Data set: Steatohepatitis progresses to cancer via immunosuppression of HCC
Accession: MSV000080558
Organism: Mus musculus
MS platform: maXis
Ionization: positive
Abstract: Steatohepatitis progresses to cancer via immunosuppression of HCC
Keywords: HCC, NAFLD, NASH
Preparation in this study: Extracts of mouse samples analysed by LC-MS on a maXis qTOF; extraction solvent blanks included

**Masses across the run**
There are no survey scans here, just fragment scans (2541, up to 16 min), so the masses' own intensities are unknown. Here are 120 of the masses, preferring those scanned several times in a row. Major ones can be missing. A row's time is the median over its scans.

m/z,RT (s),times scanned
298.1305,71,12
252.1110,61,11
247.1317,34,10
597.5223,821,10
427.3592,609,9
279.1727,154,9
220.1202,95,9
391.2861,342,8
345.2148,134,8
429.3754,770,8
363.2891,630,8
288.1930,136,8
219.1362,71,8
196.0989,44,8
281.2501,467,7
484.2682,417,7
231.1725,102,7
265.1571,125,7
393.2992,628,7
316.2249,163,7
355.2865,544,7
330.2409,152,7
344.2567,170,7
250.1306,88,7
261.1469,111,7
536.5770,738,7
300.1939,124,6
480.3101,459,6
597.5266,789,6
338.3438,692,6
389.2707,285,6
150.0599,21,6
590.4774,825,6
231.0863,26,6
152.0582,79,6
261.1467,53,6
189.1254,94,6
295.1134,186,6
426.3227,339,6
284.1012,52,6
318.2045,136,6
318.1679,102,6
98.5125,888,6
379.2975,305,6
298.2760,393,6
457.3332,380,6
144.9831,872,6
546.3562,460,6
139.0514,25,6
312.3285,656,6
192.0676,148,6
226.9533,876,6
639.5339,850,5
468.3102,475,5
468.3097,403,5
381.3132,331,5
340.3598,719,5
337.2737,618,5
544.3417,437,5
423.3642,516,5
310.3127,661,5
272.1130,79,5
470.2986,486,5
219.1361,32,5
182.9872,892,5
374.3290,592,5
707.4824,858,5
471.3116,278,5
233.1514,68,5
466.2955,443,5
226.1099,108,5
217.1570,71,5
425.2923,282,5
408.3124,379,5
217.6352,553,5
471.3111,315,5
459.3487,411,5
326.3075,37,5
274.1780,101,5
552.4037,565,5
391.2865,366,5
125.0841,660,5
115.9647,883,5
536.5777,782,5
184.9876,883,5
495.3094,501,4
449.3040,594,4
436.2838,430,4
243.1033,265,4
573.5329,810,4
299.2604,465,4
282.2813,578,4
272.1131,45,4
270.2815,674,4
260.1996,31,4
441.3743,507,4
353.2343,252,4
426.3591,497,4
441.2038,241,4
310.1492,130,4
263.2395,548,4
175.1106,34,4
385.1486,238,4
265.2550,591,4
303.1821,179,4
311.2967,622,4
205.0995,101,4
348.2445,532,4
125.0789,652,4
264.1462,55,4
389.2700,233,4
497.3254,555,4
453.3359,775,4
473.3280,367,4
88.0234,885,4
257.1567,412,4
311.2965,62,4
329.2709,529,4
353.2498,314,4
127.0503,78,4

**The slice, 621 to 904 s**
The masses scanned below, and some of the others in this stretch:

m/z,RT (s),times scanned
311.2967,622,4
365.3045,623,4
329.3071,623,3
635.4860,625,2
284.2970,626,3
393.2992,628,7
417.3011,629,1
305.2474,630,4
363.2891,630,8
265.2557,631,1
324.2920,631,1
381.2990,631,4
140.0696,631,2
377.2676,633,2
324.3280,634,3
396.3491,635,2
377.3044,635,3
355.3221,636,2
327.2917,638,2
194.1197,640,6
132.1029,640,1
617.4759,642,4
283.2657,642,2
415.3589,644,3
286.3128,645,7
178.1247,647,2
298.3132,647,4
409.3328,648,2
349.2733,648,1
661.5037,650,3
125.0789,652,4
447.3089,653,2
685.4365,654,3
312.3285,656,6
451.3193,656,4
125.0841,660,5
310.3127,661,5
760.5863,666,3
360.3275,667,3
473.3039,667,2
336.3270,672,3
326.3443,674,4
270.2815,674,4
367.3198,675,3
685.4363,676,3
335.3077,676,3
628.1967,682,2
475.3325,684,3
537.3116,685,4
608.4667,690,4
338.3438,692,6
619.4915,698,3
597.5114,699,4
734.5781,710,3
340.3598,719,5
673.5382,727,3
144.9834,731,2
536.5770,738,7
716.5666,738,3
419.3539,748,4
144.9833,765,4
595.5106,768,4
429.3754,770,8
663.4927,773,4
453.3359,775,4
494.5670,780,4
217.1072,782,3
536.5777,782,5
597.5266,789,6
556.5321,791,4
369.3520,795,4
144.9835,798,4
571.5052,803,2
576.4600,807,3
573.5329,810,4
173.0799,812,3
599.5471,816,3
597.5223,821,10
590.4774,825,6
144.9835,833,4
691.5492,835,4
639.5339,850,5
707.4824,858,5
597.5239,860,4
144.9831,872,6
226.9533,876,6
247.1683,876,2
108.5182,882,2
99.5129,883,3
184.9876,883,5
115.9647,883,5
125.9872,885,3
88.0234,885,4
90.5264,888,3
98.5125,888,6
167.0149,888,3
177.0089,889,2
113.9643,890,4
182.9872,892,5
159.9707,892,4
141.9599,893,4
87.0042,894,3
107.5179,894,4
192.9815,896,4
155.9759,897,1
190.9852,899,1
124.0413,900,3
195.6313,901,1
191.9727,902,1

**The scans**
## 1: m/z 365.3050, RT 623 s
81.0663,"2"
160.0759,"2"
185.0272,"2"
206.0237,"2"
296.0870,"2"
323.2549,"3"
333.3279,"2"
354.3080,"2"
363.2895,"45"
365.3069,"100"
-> Ion formula C21H42NaO3+; adduct and structure open. This ion alone may not settle the call.

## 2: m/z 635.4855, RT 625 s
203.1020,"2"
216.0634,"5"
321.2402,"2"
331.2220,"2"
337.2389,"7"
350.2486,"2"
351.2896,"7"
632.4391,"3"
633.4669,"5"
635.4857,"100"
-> Best ion formula, uncertain: C36H68NaO7+. This scan alone may not settle the call.

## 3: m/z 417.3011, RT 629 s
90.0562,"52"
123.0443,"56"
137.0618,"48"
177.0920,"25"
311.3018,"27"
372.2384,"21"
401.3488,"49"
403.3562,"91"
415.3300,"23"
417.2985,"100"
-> Best ion formula, uncertain: C26H41O4+. This scan alone may not settle the call. Much of the strong signal is not assigned to this ion.

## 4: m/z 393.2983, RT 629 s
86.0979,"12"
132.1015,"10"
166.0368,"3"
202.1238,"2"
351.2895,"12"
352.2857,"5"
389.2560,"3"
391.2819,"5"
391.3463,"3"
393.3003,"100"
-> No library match. Formula: undetermined. Mass differences fit C2H2O to 351.2895. Low-mass fragments fit 86.0979 C5H12N+.

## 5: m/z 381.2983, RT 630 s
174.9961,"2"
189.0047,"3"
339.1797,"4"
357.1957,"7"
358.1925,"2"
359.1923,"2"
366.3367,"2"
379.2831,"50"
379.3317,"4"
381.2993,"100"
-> Ion formula C21H42NaO4+; adduct and structure open. This ion alone may not settle the call.

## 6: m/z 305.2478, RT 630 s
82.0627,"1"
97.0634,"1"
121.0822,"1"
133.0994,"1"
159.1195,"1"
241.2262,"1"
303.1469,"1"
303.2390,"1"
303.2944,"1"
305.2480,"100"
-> Best ion formula, uncertain: C20H33O2+. This scan alone may not settle the call.

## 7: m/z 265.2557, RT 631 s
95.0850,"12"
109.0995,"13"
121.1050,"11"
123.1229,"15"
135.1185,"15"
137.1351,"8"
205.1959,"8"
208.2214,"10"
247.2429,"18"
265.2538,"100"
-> Best ion formula, uncertain: C18H33O+.

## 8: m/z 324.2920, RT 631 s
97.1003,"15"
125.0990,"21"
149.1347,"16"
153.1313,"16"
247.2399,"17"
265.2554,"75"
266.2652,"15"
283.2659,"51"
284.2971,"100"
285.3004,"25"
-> Best ion formula, uncertain: C20H38NO2+.
Peaks:
  283.2659 = C18H35O2+ (C2H3N lost)
  265.2554 = C18H33O+ (C2H5NO lost)
  149.1347 = C11H17+
  97.1003 = C7H13+

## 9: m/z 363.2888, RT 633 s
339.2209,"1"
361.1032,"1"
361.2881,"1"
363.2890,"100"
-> Best ion formula, uncertain: C21H40NaO3+. This ion alone may not settle the call.

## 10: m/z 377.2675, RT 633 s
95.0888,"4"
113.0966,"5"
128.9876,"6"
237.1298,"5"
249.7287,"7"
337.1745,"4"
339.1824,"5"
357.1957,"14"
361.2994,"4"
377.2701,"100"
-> Best ion formula, uncertain: C21H38NaO4+. This ion alone may not settle the call.

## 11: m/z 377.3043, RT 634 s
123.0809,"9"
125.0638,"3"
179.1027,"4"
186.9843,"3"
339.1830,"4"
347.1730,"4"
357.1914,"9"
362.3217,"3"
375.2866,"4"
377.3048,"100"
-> Best ion formula, uncertain: C24H41O3+. This scan alone may not settle the call.

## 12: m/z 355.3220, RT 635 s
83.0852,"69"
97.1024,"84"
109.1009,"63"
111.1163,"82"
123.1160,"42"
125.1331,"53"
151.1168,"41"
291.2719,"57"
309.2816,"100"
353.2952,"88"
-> Best ion formula, uncertain: C22H43O3+.
Ranked candidates for C22H42O3 [M+H]+:
  0.08 ethyl 10-oxoicosanoate, CCCCCCCCCCC(=O)CCCCCCCCC(=O)OCC
  0.04 ethyl 3-oxoicosanoate, CCCCCCCCCCCCCCCCCC(=O)CC(=O)OCC
  0.04 2-ethoxyethyl (Z)-octadec-9-enoate, CCCCCCCCC=CCCCCCCCC(=O)OCCOCC
  0.84 other
Peaks:
  309.2816 = C20H37O2+ (C2H6O lost)
  291.2719 = C20H35O+
  125.1331 = C9H17+
  123.1160 = C9H15+
  111.1163 = C8H15+
  109.1009 = C8H13+
  97.1024 = C7H13+
  83.0852 = C6H11+

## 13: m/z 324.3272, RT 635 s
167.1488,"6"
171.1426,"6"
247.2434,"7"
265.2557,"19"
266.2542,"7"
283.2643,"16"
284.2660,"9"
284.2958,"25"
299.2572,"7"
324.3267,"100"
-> Best ion formula, uncertain: C21H42NO+. This scan alone may not settle the call.

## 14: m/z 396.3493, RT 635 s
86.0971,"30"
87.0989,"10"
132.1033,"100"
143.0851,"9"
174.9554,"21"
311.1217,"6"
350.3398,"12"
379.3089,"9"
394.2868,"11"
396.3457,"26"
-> A weak lead: FA 18:1 amide of leucine, C24H45NO3, [M+H]+.
Peaks:
  396.3457 = C24H46NO3+ precursor
  350.3398 = C23H44NO+ (CH2O2 lost)
  143.0851 = C11H11+
  132.1033 = C6H14NO2+
  86.0971 = C5H12N+

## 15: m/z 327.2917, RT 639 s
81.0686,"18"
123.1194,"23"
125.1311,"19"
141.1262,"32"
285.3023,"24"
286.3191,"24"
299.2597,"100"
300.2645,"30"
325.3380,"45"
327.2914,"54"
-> Best ion formula, uncertain: C20H39O3+. This scan alone may not settle the call.

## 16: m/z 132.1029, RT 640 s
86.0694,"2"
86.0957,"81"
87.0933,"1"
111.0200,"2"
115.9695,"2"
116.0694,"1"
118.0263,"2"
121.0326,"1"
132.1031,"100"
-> [M+H]+ of C6H13NO2; a weak lead is Leucine, CC(C)CC(N)C(=O)O or something close to it.
Peaks:
  132.1031 = C6H14NO2+ precursor
  86.0957 = C5H12N+ (CH2O2 lost)

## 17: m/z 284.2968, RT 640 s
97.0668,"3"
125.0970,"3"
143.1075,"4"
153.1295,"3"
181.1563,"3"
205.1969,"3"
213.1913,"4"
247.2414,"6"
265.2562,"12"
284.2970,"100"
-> Best ion formula, uncertain: C18H38NO+.

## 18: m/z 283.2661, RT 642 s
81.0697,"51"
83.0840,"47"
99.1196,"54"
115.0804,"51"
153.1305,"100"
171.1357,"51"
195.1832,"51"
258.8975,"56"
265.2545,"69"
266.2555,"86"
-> Best ion formula, uncertain: C18H35O2+. Much of the strong signal is not assigned to this ion.

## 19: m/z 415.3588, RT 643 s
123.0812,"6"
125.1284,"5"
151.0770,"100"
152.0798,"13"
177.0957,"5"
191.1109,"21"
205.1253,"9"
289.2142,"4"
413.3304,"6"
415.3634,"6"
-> Best ion formula, uncertain: C28H47O2+. This scan alone may not settle the call.
Ranked candidates for C28H46O2 [M+H]+:
  0.15 dehydro-gamma-tocopherol, Cc1c(O)cc2c(c1C)OC(C)(CCCC(C)CCCC(C)CCCC(C)C)C=C2
  0.06 CC(=CCCC1(C)CCc2cc(O)c(C)c(C)c2O1)CCCC(C)CCCC(C)C
  0.05 CC(C)=CCCC(C)CCCC(C)CCCC1(C)CCc2cc(O)c(C)c(C)c2O1
  0.04 CC(=CCCC(C)CCCC1(C)CCc2cc(O)c(C)c(C)c2O1)CCCC(C)C
  0.03 CC(=CCCC(C)CCCC1(C)CCc2c(C)c(O)cc(C)c2O1)CCCC(C)C
  0.67 other
Peaks:
  415.3634 = C28H47O2+ precursor
  289.2142 = C19H29O2+
  205.1253 = C13H17O2+
  151.0770 = C9H11O2+
  123.0812 = C8H11O+

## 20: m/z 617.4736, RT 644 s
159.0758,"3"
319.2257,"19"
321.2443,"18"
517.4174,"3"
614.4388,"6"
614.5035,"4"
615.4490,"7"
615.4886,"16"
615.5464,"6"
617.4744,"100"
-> Best ion formula, uncertain: C36H66NaO6+. This scan alone may not settle the call.

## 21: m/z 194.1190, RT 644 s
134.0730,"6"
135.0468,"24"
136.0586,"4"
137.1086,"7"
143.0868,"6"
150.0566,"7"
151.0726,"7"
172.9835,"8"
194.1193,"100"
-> Ion formula C11H16NO2+; adduct and structure open. This scan alone may not settle the call.

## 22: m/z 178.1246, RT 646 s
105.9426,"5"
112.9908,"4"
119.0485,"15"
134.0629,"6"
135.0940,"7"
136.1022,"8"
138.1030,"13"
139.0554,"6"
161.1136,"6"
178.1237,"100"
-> Ion formula C11H16NO+; adduct and structure open. This scan alone may not settle the call.

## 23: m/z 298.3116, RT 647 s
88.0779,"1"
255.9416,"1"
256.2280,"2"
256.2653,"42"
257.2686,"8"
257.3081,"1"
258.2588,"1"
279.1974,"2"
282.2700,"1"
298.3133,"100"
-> Likely formula C19H39NO ([M+H]+, ion C19H40NO+). Likely class: Fatty Acyls. This scan alone may not settle the call.
Peaks:
  298.3133 = C19H40NO+ precursor
  256.2653 = C16H34NO+ (C3H6 lost)

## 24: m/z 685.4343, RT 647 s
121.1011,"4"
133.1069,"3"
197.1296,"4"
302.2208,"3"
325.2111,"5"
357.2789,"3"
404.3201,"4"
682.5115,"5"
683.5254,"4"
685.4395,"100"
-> Best ion formula, uncertain: C42H63NaO4P+. This ion alone may not settle the call.

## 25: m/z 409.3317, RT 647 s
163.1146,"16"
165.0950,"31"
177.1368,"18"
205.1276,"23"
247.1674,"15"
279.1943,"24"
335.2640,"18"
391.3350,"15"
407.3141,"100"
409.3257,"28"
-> Best ion formula, uncertain: C25H45O4+. This scan alone may not settle the call. Much of the strong signal is not assigned to this ion.

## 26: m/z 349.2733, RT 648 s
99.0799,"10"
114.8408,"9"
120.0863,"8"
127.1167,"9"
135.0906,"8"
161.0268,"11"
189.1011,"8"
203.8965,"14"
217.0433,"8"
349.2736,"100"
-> Best ion formula, uncertain: C22H37O3+. This scan alone may not settle the call.

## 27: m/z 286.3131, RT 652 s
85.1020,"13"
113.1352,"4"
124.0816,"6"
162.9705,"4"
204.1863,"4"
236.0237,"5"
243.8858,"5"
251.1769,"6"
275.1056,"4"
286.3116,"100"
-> Best ion formula, uncertain: C18H40NO+. This scan alone may not settle the call.

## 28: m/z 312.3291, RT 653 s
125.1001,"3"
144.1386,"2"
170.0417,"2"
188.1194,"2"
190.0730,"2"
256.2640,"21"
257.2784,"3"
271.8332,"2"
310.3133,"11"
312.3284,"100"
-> Best ion formula, uncertain: C20H42NO+.
Peaks:
  312.3284 = C20H42NO+ precursor
  256.2640 = C16H34NO+ (C4H8 lost)
  144.1386 = C8H18NO+

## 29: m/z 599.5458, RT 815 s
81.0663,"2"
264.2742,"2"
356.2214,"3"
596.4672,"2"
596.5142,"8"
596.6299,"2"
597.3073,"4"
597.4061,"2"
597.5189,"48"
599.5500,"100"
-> Best ion formula, uncertain: C37H72N2NaO2+. This ion alone may not settle the call.

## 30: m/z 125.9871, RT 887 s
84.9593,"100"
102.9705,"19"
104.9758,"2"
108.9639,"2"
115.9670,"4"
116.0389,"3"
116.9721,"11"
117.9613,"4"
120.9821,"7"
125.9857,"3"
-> Reads as inorganic or metal-containing ion.

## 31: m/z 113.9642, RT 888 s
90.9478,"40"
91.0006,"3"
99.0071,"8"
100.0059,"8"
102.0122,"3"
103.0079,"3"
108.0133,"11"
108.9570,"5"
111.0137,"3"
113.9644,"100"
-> Probably not a sample metabolite as such: iron adduct ion, FeC2H4NO+. This scan alone may not settle the call.

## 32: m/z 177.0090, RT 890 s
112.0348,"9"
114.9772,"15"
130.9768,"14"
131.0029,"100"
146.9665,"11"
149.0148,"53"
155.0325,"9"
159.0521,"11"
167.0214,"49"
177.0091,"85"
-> Reads as metal adduct ion. This scan alone may not settle the call.

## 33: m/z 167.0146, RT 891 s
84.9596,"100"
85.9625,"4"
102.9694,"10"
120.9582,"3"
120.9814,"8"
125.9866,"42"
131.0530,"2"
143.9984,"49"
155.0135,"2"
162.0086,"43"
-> Probably not a sample metabolite as such: manganese adduct ion, MnC6H10NO+.

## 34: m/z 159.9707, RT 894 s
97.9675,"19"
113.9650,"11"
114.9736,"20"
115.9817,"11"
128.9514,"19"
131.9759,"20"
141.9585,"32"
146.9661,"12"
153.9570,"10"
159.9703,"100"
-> Reads as inorganic or metal-containing ion.

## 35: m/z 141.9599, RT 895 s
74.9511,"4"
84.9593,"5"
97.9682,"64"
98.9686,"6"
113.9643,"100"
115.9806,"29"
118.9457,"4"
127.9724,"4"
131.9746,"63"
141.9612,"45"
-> Reads as inorganic or metal-containing ion.

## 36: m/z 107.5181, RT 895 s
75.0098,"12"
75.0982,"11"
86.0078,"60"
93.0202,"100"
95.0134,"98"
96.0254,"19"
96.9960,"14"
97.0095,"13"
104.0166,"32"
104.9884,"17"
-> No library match. Formula: undetermined.

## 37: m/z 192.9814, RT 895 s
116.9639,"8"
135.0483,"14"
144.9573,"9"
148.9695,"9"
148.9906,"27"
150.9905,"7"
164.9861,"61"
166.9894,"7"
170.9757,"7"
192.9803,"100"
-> Reads as inorganic or metal-containing ion. This scan alone may not settle the call.

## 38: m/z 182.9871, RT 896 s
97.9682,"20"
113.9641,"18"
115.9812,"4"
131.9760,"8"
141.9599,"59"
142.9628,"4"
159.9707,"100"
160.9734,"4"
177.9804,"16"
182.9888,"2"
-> Reads as inorganic or metal-containing ion.

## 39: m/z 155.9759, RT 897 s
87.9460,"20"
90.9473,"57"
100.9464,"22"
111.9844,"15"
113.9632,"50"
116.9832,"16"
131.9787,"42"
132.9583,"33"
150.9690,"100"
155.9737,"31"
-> Probably not a sample metabolite as such: iron adduct ion, FeC4H6NO2+. This scan alone may not settle the call.

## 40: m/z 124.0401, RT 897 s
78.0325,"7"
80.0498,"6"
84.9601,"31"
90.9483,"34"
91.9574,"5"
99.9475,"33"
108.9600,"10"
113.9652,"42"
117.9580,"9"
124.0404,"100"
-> Reads as inorganic or metal-containing ion.

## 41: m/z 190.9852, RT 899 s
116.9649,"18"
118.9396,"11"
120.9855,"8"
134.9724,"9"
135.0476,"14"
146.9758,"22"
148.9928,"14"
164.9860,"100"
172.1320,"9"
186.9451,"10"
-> Reads as inorganic or metal-containing ion. This scan alone may not settle the call.

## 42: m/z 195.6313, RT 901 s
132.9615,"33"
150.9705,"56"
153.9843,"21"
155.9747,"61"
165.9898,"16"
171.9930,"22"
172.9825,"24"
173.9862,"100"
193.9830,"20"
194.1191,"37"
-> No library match. Formula: undetermined.

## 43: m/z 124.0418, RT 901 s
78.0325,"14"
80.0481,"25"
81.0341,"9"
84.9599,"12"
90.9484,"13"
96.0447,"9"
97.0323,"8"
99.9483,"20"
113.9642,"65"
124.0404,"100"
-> Reads as inorganic or metal-containing ion. This scan alone may not settle the call.

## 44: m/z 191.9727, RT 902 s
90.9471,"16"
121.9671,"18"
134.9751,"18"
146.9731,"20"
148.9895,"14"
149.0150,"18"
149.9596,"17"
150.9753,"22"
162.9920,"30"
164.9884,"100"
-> Reads as inorganic or metal-containing ion. This scan alone may not settle the call.

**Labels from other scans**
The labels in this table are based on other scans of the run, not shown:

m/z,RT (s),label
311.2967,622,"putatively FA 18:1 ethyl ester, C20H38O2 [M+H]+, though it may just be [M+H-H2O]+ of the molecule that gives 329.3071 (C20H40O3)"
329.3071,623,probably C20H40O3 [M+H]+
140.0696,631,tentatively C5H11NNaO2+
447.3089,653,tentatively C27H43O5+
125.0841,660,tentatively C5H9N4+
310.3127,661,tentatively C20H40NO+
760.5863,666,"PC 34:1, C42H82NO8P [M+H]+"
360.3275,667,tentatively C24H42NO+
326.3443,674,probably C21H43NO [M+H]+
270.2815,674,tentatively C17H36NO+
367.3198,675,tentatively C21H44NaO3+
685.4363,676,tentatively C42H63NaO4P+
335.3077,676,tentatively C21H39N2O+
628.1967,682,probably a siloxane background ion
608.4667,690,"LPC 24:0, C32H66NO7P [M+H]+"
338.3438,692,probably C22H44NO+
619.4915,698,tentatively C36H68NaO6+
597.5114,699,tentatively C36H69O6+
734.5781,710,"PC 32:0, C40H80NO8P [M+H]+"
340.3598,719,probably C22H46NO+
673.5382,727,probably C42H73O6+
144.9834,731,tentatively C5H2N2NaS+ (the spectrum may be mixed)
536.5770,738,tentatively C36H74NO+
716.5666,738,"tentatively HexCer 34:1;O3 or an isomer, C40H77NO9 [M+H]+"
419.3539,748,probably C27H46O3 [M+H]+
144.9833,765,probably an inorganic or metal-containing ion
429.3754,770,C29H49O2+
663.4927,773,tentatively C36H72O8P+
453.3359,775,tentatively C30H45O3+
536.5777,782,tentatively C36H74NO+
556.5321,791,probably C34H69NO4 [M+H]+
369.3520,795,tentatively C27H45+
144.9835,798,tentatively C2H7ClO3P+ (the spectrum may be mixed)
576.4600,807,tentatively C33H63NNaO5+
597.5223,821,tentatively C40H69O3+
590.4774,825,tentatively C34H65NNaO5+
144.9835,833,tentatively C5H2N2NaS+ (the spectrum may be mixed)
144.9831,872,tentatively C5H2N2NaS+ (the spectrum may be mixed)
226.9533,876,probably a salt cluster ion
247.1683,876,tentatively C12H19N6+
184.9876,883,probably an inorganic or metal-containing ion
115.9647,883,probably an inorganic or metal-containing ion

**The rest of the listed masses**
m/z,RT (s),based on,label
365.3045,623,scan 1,probably C21H42NaO3+
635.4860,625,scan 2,tentatively C36H68NaO7+
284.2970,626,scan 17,tentatively C18H38NO+
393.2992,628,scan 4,unassigned
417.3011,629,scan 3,tentatively C26H41O4+ (the spectrum may be mixed)
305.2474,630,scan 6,tentatively C20H33O2+
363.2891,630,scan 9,tentatively C21H40NaO3+
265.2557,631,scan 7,tentatively C18H33O+
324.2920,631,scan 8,tentatively C20H38NO2+
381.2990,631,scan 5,probably C21H42NaO4+
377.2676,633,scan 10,tentatively C21H38NaO4+
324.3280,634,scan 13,tentatively C21H42NO+
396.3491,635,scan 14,"tentatively FA 18:1 amide of leucine, C24H45NO3 [M+H]+"
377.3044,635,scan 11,tentatively C24H41O3+
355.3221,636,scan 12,tentatively C22H43O3+
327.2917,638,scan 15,tentatively C20H39O3+
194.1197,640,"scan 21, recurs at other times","probably C11H16NO2+ (perhaps background, or a peak's tail)"
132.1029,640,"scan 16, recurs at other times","tentatively Leucine or an isomer, C6H13NO2 [M+H]+ (perhaps background, or a peak's tail)"
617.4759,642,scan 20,tentatively C36H66NaO6+
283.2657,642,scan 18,tentatively C18H35O2+ (the spectrum may be mixed)
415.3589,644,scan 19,tentatively C28H47O2+
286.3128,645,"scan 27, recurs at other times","tentatively C18H40NO+ (perhaps background, or a peak's tail)"
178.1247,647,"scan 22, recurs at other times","probably C11H16NO+ (perhaps background, or a peak's tail)"
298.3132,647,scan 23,probably C19H39NO [M+H]+
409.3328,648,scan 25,tentatively C25H45O4+ (the spectrum may be mixed)
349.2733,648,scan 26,tentatively C22H37O3+
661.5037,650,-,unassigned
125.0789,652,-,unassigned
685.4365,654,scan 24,tentatively C42H63NaO4P+
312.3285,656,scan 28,tentatively C20H42NO+
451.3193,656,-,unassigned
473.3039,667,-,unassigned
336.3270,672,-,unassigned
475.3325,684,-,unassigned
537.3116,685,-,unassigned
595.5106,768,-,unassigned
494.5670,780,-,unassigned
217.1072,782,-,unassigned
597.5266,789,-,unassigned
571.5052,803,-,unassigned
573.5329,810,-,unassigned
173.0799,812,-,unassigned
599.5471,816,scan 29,tentatively C37H72N2NaO2+
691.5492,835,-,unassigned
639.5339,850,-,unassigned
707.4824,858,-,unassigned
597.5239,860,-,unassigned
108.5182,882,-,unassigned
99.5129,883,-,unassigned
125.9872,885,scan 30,probably an inorganic or metal-containing ion
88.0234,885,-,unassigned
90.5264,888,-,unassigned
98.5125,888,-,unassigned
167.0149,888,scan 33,probably a manganese adduct ion
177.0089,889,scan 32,probably a metal adduct ion
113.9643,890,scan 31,probably an iron adduct ion
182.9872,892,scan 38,probably an inorganic or metal-containing ion
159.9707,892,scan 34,probably an inorganic or metal-containing ion
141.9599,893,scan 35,probably an inorganic or metal-containing ion
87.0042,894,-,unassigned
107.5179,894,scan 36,unassigned
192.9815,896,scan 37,probably an inorganic or metal-containing ion
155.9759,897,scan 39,probably an iron adduct ion
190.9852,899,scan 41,probably an inorganic or metal-containing ion
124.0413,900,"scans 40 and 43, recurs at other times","probably an inorganic or metal-containing ion (perhaps background, or a peak's tail)"
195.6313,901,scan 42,unassigned
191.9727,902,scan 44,probably an inorganic or metal-containing ion